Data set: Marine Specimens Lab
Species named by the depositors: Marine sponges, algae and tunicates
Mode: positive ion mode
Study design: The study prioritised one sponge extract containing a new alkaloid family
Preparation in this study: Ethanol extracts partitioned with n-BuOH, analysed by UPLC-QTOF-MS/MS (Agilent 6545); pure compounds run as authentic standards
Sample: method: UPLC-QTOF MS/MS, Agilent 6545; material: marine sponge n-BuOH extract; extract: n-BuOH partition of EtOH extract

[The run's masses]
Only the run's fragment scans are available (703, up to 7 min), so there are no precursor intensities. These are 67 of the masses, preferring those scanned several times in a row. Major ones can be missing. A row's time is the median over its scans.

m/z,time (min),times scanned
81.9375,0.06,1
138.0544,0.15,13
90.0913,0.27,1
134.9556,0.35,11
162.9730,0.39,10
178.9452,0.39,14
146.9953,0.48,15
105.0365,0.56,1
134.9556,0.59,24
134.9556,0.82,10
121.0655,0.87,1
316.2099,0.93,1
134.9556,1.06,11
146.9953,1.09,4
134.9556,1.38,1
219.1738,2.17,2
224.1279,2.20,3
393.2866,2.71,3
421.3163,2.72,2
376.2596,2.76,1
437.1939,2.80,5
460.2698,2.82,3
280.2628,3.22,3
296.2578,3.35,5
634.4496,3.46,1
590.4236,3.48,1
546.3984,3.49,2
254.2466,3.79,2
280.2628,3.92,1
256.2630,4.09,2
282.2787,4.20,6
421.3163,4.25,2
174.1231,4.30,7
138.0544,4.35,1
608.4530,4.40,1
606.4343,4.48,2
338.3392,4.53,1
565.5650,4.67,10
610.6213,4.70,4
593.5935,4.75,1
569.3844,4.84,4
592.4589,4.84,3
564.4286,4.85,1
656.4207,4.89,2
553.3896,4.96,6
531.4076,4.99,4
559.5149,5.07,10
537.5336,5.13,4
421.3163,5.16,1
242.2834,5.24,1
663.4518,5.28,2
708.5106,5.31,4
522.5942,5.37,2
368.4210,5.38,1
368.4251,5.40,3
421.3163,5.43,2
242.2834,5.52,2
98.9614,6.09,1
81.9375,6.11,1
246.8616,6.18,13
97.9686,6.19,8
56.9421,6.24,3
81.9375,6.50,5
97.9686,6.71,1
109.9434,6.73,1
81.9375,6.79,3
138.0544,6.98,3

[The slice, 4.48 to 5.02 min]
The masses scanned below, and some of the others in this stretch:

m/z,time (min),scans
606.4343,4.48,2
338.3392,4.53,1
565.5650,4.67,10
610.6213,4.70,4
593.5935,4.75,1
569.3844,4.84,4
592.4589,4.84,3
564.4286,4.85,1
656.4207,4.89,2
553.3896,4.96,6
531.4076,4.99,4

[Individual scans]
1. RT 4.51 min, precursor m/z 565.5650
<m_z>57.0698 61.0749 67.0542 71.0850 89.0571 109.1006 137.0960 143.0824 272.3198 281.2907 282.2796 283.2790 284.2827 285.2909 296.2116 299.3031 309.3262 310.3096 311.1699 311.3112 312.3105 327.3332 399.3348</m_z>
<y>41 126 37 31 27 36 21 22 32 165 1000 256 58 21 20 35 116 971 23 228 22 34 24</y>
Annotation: Likely N-[2-(hexadecanoylamino)ethyl]octadecanamide, CCCCCCCCCCCCCCCCCC(=O)NCCNC(=O)CCCCCCCCCCCCCCC or a close isomer (C36H72N2O2, [M+H]+). Confidence 0.72.
Assigned peaks: 57.0698 C4H9+; 61.0749 C2H9N2+; 282.2796 C18H36NO+; 309.3262 C20H41N2+; 310.3096 C20H40NO+

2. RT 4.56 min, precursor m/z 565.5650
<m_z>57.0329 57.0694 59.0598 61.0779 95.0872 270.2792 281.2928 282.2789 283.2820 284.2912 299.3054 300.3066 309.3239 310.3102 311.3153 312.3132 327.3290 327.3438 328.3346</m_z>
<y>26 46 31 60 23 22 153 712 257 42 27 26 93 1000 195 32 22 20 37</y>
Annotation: Likely N-[2-(hexadecanoylamino)ethyl]octadecanamide, CCCCCCCCCCCCCCCCCC(=O)NCCNC(=O)CCCCCCCCCCCCCCC or a close isomer (C36H72N2O2, [M+H]+). Confidence 0.72.
Assigned peaks: 57.0694 C4H9+; 281.2928 C18H37N2+; 282.2789 C18H36NO+; 309.3239 C20H41N2+; 310.3102 C20H40NO+

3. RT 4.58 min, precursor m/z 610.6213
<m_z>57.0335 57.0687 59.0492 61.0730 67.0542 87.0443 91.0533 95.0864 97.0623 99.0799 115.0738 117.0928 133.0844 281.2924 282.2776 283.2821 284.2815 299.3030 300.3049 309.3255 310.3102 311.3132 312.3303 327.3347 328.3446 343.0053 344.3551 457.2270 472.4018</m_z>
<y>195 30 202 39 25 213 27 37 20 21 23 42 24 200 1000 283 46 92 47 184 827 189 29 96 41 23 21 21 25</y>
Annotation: Low-mass fragments fit 87.0443 C4H7O2+, 59.0492 C3H7O+, 57.0335 C3H5O+. Candidate ion formulas, none certain: C38H80N3O2+, score 0.26. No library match.

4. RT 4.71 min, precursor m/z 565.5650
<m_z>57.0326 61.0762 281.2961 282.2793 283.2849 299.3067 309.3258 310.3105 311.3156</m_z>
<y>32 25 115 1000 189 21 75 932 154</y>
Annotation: Likely N-[2-(hexadecanoylamino)ethyl]octadecanamide, CCCCCCCCCCCCCCCCCC(=O)NCCNC(=O)CCCCCCCCCCCCCCC or a close isomer (C36H72N2O2, [M+H]+). Confidence 0.73. Class: Fatty Acyls.
Assigned peaks: 281.2961 C18H37N2+; 282.2793 C18H36NO+; 309.3258 C20H41N2+; 310.3105 C20H40NO+

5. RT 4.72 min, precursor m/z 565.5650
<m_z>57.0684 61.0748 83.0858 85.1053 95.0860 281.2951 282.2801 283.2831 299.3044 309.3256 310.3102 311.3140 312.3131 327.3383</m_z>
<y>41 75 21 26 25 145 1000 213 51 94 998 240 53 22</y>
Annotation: Likely N-[2-(hexadecanoylamino)ethyl]octadecanamide, CCCCCCCCCCCCCCCCCC(=O)NCCNC(=O)CCCCCCCCCCCCCCC or a close isomer (C36H72N2O2, [M+H]+). Confidence 0.73. Class: Fatty Acyls.
Assigned peaks: 57.0684 C4H9+; 61.0748 C2H9N2+; 281.2951 C18H37N2+; 282.2801 C18H36NO+; 299.3044 C18H39N2O+; 309.3256 C20H41N2+; 310.3102 C20H40NO+

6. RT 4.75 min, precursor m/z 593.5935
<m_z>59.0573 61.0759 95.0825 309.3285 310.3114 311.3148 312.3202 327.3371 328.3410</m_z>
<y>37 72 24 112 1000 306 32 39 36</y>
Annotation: Likely CCCCCCCCCCCCCCCCCC(=O)NCCNC(=O)CCCCCCCCCCCCCCCCC or a close isomer (C38H76N2O2, [M+H]+). Confidence 0.73.
Assigned peaks: 61.0759 C2H9N2+; 309.3285 C20H41N2+; 310.3114 C20H40NO+

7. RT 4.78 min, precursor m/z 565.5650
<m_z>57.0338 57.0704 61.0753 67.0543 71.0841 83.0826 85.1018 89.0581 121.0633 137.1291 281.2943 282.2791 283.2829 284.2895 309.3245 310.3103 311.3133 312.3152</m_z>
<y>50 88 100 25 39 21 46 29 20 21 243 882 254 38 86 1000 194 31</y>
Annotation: Likely N-[2-(hexadecanoylamino)ethyl]octadecanamide, CCCCCCCCCCCCCCCCCC(=O)NCCNC(=O)CCCCCCCCCCCCCCC or a close isomer (C36H72N2O2, [M+H]+). Confidence 0.71.
Assigned peaks: 57.0338 C3H5O+; 57.0704 C4H9+; 61.0753 C2H9N2+; 85.1018 C6H13+; 281.2943 C18H37N2+; 282.2791 C18H36NO+; 309.3245 C20H41N2+; 310.3103 C20H40NO+

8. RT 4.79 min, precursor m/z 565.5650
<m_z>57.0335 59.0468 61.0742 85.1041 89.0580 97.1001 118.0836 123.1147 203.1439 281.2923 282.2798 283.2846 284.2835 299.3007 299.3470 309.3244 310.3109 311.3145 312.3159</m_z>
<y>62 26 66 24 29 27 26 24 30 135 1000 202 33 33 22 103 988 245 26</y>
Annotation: Likely N-[2-(hexadecanoylamino)ethyl]octadecanamide, CCCCCCCCCCCCCCCCCC(=O)NCCNC(=O)CCCCCCCCCCCCCCC or a close isomer (C36H72N2O2, [M+H]+). Confidence 0.72.
Assigned peaks: 57.0335 C3H5O+; 281.2923 C18H37N2+; 282.2798 C18H36NO+; 309.3244 C20H41N2+; 310.3109 C20H40NO+

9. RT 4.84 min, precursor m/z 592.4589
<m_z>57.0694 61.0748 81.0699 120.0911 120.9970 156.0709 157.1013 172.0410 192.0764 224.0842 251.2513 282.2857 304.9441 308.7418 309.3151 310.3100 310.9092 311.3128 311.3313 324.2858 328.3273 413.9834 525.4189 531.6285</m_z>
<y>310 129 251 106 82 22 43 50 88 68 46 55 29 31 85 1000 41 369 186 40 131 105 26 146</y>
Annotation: Low-mass fragments fit 81.0699 C6H9+, 61.0748 C2H9N2+, 57.0694 C4H9+. No formula scored well. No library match.

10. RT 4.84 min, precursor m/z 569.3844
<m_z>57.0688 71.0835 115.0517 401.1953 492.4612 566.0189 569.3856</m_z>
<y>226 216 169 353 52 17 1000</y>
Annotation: Ion C30H58NaO6S+, likely [M+Na]+ of C30H58O6S; structure open. Another ion of the same compound would help confirm this. Confidence 0.90.
Assigned peaks: 57.0688 C4H9+; 401.1953 C18H34NaO6S+; 569.3856 precursor

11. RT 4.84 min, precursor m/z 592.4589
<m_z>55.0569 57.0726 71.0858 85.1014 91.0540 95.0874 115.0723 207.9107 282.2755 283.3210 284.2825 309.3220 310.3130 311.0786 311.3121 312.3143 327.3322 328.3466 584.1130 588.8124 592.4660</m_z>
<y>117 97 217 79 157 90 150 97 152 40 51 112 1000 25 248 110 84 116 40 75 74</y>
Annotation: Low-mass fragments fit 91.0540 C7H7+, 85.1014 C6H13+, 71.0858 C5H11+. No formula scored well. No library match.

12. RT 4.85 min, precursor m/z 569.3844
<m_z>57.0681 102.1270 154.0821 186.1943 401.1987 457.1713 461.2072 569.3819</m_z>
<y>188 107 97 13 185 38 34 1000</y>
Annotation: The ion is C30H58NaO6S+. Another ion of the same compound would help confirm this.

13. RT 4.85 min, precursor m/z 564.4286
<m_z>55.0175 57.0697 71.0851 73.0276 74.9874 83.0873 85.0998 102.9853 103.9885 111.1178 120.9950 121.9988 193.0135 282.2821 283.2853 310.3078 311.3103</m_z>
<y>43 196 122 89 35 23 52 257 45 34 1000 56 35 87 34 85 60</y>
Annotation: Elutes with scan 10, and together they fit one molecule, C30H58O6S, as [M+Na]+ there and [M+NH4]+ here. That would make the ion C30H62NO6S+.
Possible structures for C30H58O6S [M+NH4]+ (probability): Propanoic acid, 3,3'-sulfonylbis-, didodecyl ester, CCCCCCCCCCCCOC(=O)CCS(=O)(=O)CCC(=O)OCCCCCCCCCCCC 17%; CCCCCCCCCCC(C)OC(=O)CCS(=O)(=O)CCC(=O)OC(C)CCCCCCCCCC (in silico) 3%; none of these 80%
Assigned peaks: 55.0175 C3H3O+; 57.0697 C4H9+; 71.0851 C5H11+; 73.0276 C3H5O2+; 85.0998 C6H13+; 102.9853 C3H3O2S+; 120.9950 C3H5O3S+; 310.3078 C20H40NO+

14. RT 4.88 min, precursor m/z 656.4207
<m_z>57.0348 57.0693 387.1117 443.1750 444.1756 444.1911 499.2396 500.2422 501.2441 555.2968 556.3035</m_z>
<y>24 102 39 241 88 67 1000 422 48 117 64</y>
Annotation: Low-mass fragments fit 57.0693 C4H9+. Candidate ion formulas, none certain: C31H62NO13+, score 0.20. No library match.

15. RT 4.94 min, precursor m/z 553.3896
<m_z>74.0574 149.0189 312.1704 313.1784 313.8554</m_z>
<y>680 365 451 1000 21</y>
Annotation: Best ion formula, uncertain: C30H58NaO5S+. A better scan would help confirm this. Confidence 0.69.
Possible structures for C30H58O5S [M+Na]+ (probability): Didodecyl 3,3'-sulphinylbispropionate, CCCCCCCCCCCCOC(=O)CC[S+]([O-])CCC(=O)OCCCCCCCCCCCC 24%; none of these 76%
Assigned peaks: 313.1784 C15H30NaO3S+

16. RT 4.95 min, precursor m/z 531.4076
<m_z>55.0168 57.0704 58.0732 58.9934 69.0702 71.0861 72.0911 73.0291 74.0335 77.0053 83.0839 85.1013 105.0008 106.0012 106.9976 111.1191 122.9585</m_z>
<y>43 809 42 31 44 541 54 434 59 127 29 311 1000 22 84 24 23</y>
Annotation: Likely CCCCCCCCCCCCOC(=O)CCSCCC(=O)OCCCCCCC(O)CCCCC or a close isomer (C30H58O5S, [M+H]+). Confidence 0.85.
Assigned peaks: 55.0168 C3H3O+; 57.0704 C4H9+; 69.0702 C5H9+; 71.0861 C5H11+; 73.0291 C3H5O2+; 77.0053 C2H5OS+; 85.1013 C6H13+; 105.0008 C3H5O2S+; 106.9976 C2H3O5+

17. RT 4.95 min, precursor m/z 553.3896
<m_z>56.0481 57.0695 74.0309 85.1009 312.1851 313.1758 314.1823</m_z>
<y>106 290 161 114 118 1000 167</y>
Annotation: Elutes with scan 16, and together they fit one molecule, C30H58O5S, as [M+H]+ there and [M+Na]+ here. So this ion is probably C30H58NaO5S+.

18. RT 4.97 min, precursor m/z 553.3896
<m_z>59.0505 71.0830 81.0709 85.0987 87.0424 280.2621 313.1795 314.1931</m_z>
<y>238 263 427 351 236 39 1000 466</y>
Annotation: Comes out with scan 16, and the two masses fit one molecule, C30H58O5S, as [M+H]+ there and [M+Na]+ here. The ion is then C30H58NaO5S+.
Possible structures for C30H58O5S [M+Na]+ (probability): Didodecyl 3,3'-sulphinylbispropionate, CCCCCCCCCCCCOC(=O)CC[S+]([O-])CCC(=O)OCCCCCCCCCCCC 24%; none of these 76%
Assigned peaks: 59.0505 C3H7O+; 81.0709 C6H9+; 313.1795 C15H30NaO3S+

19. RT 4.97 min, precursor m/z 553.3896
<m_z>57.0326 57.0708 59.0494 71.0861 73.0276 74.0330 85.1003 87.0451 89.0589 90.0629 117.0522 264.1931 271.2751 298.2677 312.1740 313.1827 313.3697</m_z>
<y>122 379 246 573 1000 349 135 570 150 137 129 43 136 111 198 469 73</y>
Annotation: Comes out with scan 16, and the two masses fit one molecule, C30H58O5S, as [M+H]+ there and [M+Na]+ here. That would make the ion C30H58NaO5S+.
Possible structures for C30H58O5S [M+Na]+ (probability): Didodecyl 3,3'-sulphinylbispropionate, CCCCCCCCCCCCOC(=O)CC[S+]([O-])CCC(=O)OCCCCCCCCCCCC 24%; none of these 76%
Assigned peaks: 57.0326 C3H5O+; 57.0708 C4H9+; 59.0494 C3H7O+; 71.0861 C5H11+; 73.0276 C3H5O2+; 85.1003 C6H13+; 87.0451 C4H7O2+

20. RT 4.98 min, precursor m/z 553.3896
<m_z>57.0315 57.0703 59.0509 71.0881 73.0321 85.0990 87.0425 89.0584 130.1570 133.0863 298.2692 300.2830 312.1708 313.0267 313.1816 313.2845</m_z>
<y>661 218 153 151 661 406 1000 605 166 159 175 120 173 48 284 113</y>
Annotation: Comes out with scan 16, and together they fit one molecule, C30H58O5S, as [M+H]+ there and [M+Na]+ here. The ion is then C30H58NaO5S+.
Possible structures for C30H58O5S [M+Na]+ (probability): Didodecyl 3,3'-sulphinylbispropionate, CCCCCCCCCCCCOC(=O)CC[S+]([O-])CCC(=O)OCCCCCCCCCCCC 24%; none of these 76%
Assigned peaks: 57.0703 C4H9+; 87.0425 C4H7O2+

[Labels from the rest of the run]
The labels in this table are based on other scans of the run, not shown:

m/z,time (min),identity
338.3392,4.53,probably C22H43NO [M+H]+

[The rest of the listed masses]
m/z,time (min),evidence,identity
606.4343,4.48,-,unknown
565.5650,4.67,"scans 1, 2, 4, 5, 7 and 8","likely N-[2-(hexadecanoylamino)ethyl]octadecanamide or an isomer, C36H72N2O2 [M+H]+, usually a lab contaminant"
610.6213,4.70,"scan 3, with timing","probably [M+NH4]+ of the molecule that gives 593.5935 (C38H76N2O2), usually a lab contaminant"
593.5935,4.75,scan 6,"likely CCCCCCCCCCCCCCCCCC(=O)NCCNC(=O)CCCCCCCCCCCCCCCCC or an isomer, C38H76N2O2 [M+H]+, usually a lab contaminant"
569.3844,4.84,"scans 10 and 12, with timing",probably [M+Na]+ of the molecule that gives 564.4286 (C30H58O6S)
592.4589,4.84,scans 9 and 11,unknown
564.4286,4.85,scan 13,probably C30H58O6S [M+NH4]+
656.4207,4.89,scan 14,unknown
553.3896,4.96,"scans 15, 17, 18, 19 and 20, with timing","probably [M+Na]+ of the molecule that gives 531.4076 (likely CCCCCCCCCCCCOC(=O)CCSCCC(=O)OCCCCCCC(O)CCCCC or an isomer), usually a lab contaminant"
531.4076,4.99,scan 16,"likely CCCCCCCCCCCCOC(=O)CCSCCC(=O)OCCCCCCC(O)CCCCC or an isomer, C30H58O5S [M+H]+, usually a lab contaminant"

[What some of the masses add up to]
- At 4.75 min, 2 masses probably come from one molecule, likely CCCCCCCCCCCCCCCCCC(=O)NCCNC(=O)CCCCCCCCCCCCCCCCC or an isomer (C38H76N2O2), usually a lab contaminant: 593.5935 [M+H]+ and 610.6213 [M+NH4]+.
- At 4.85 min, 2 masses probably come from one molecule, C30H58O6S: 564.4286 [M+NH4]+ and 569.3844 [M+Na]+.
- At 4.99 min, 2 masses probably come from one molecule, likely CCCCCCCCCCCCOC(=O)CCSCCC(=O)OCCCCCCC(O)CCCCC or an isomer (C30H58O5S), usually a lab contaminant: 531.4076 [M+H]+ and 553.3896 [M+Na]+.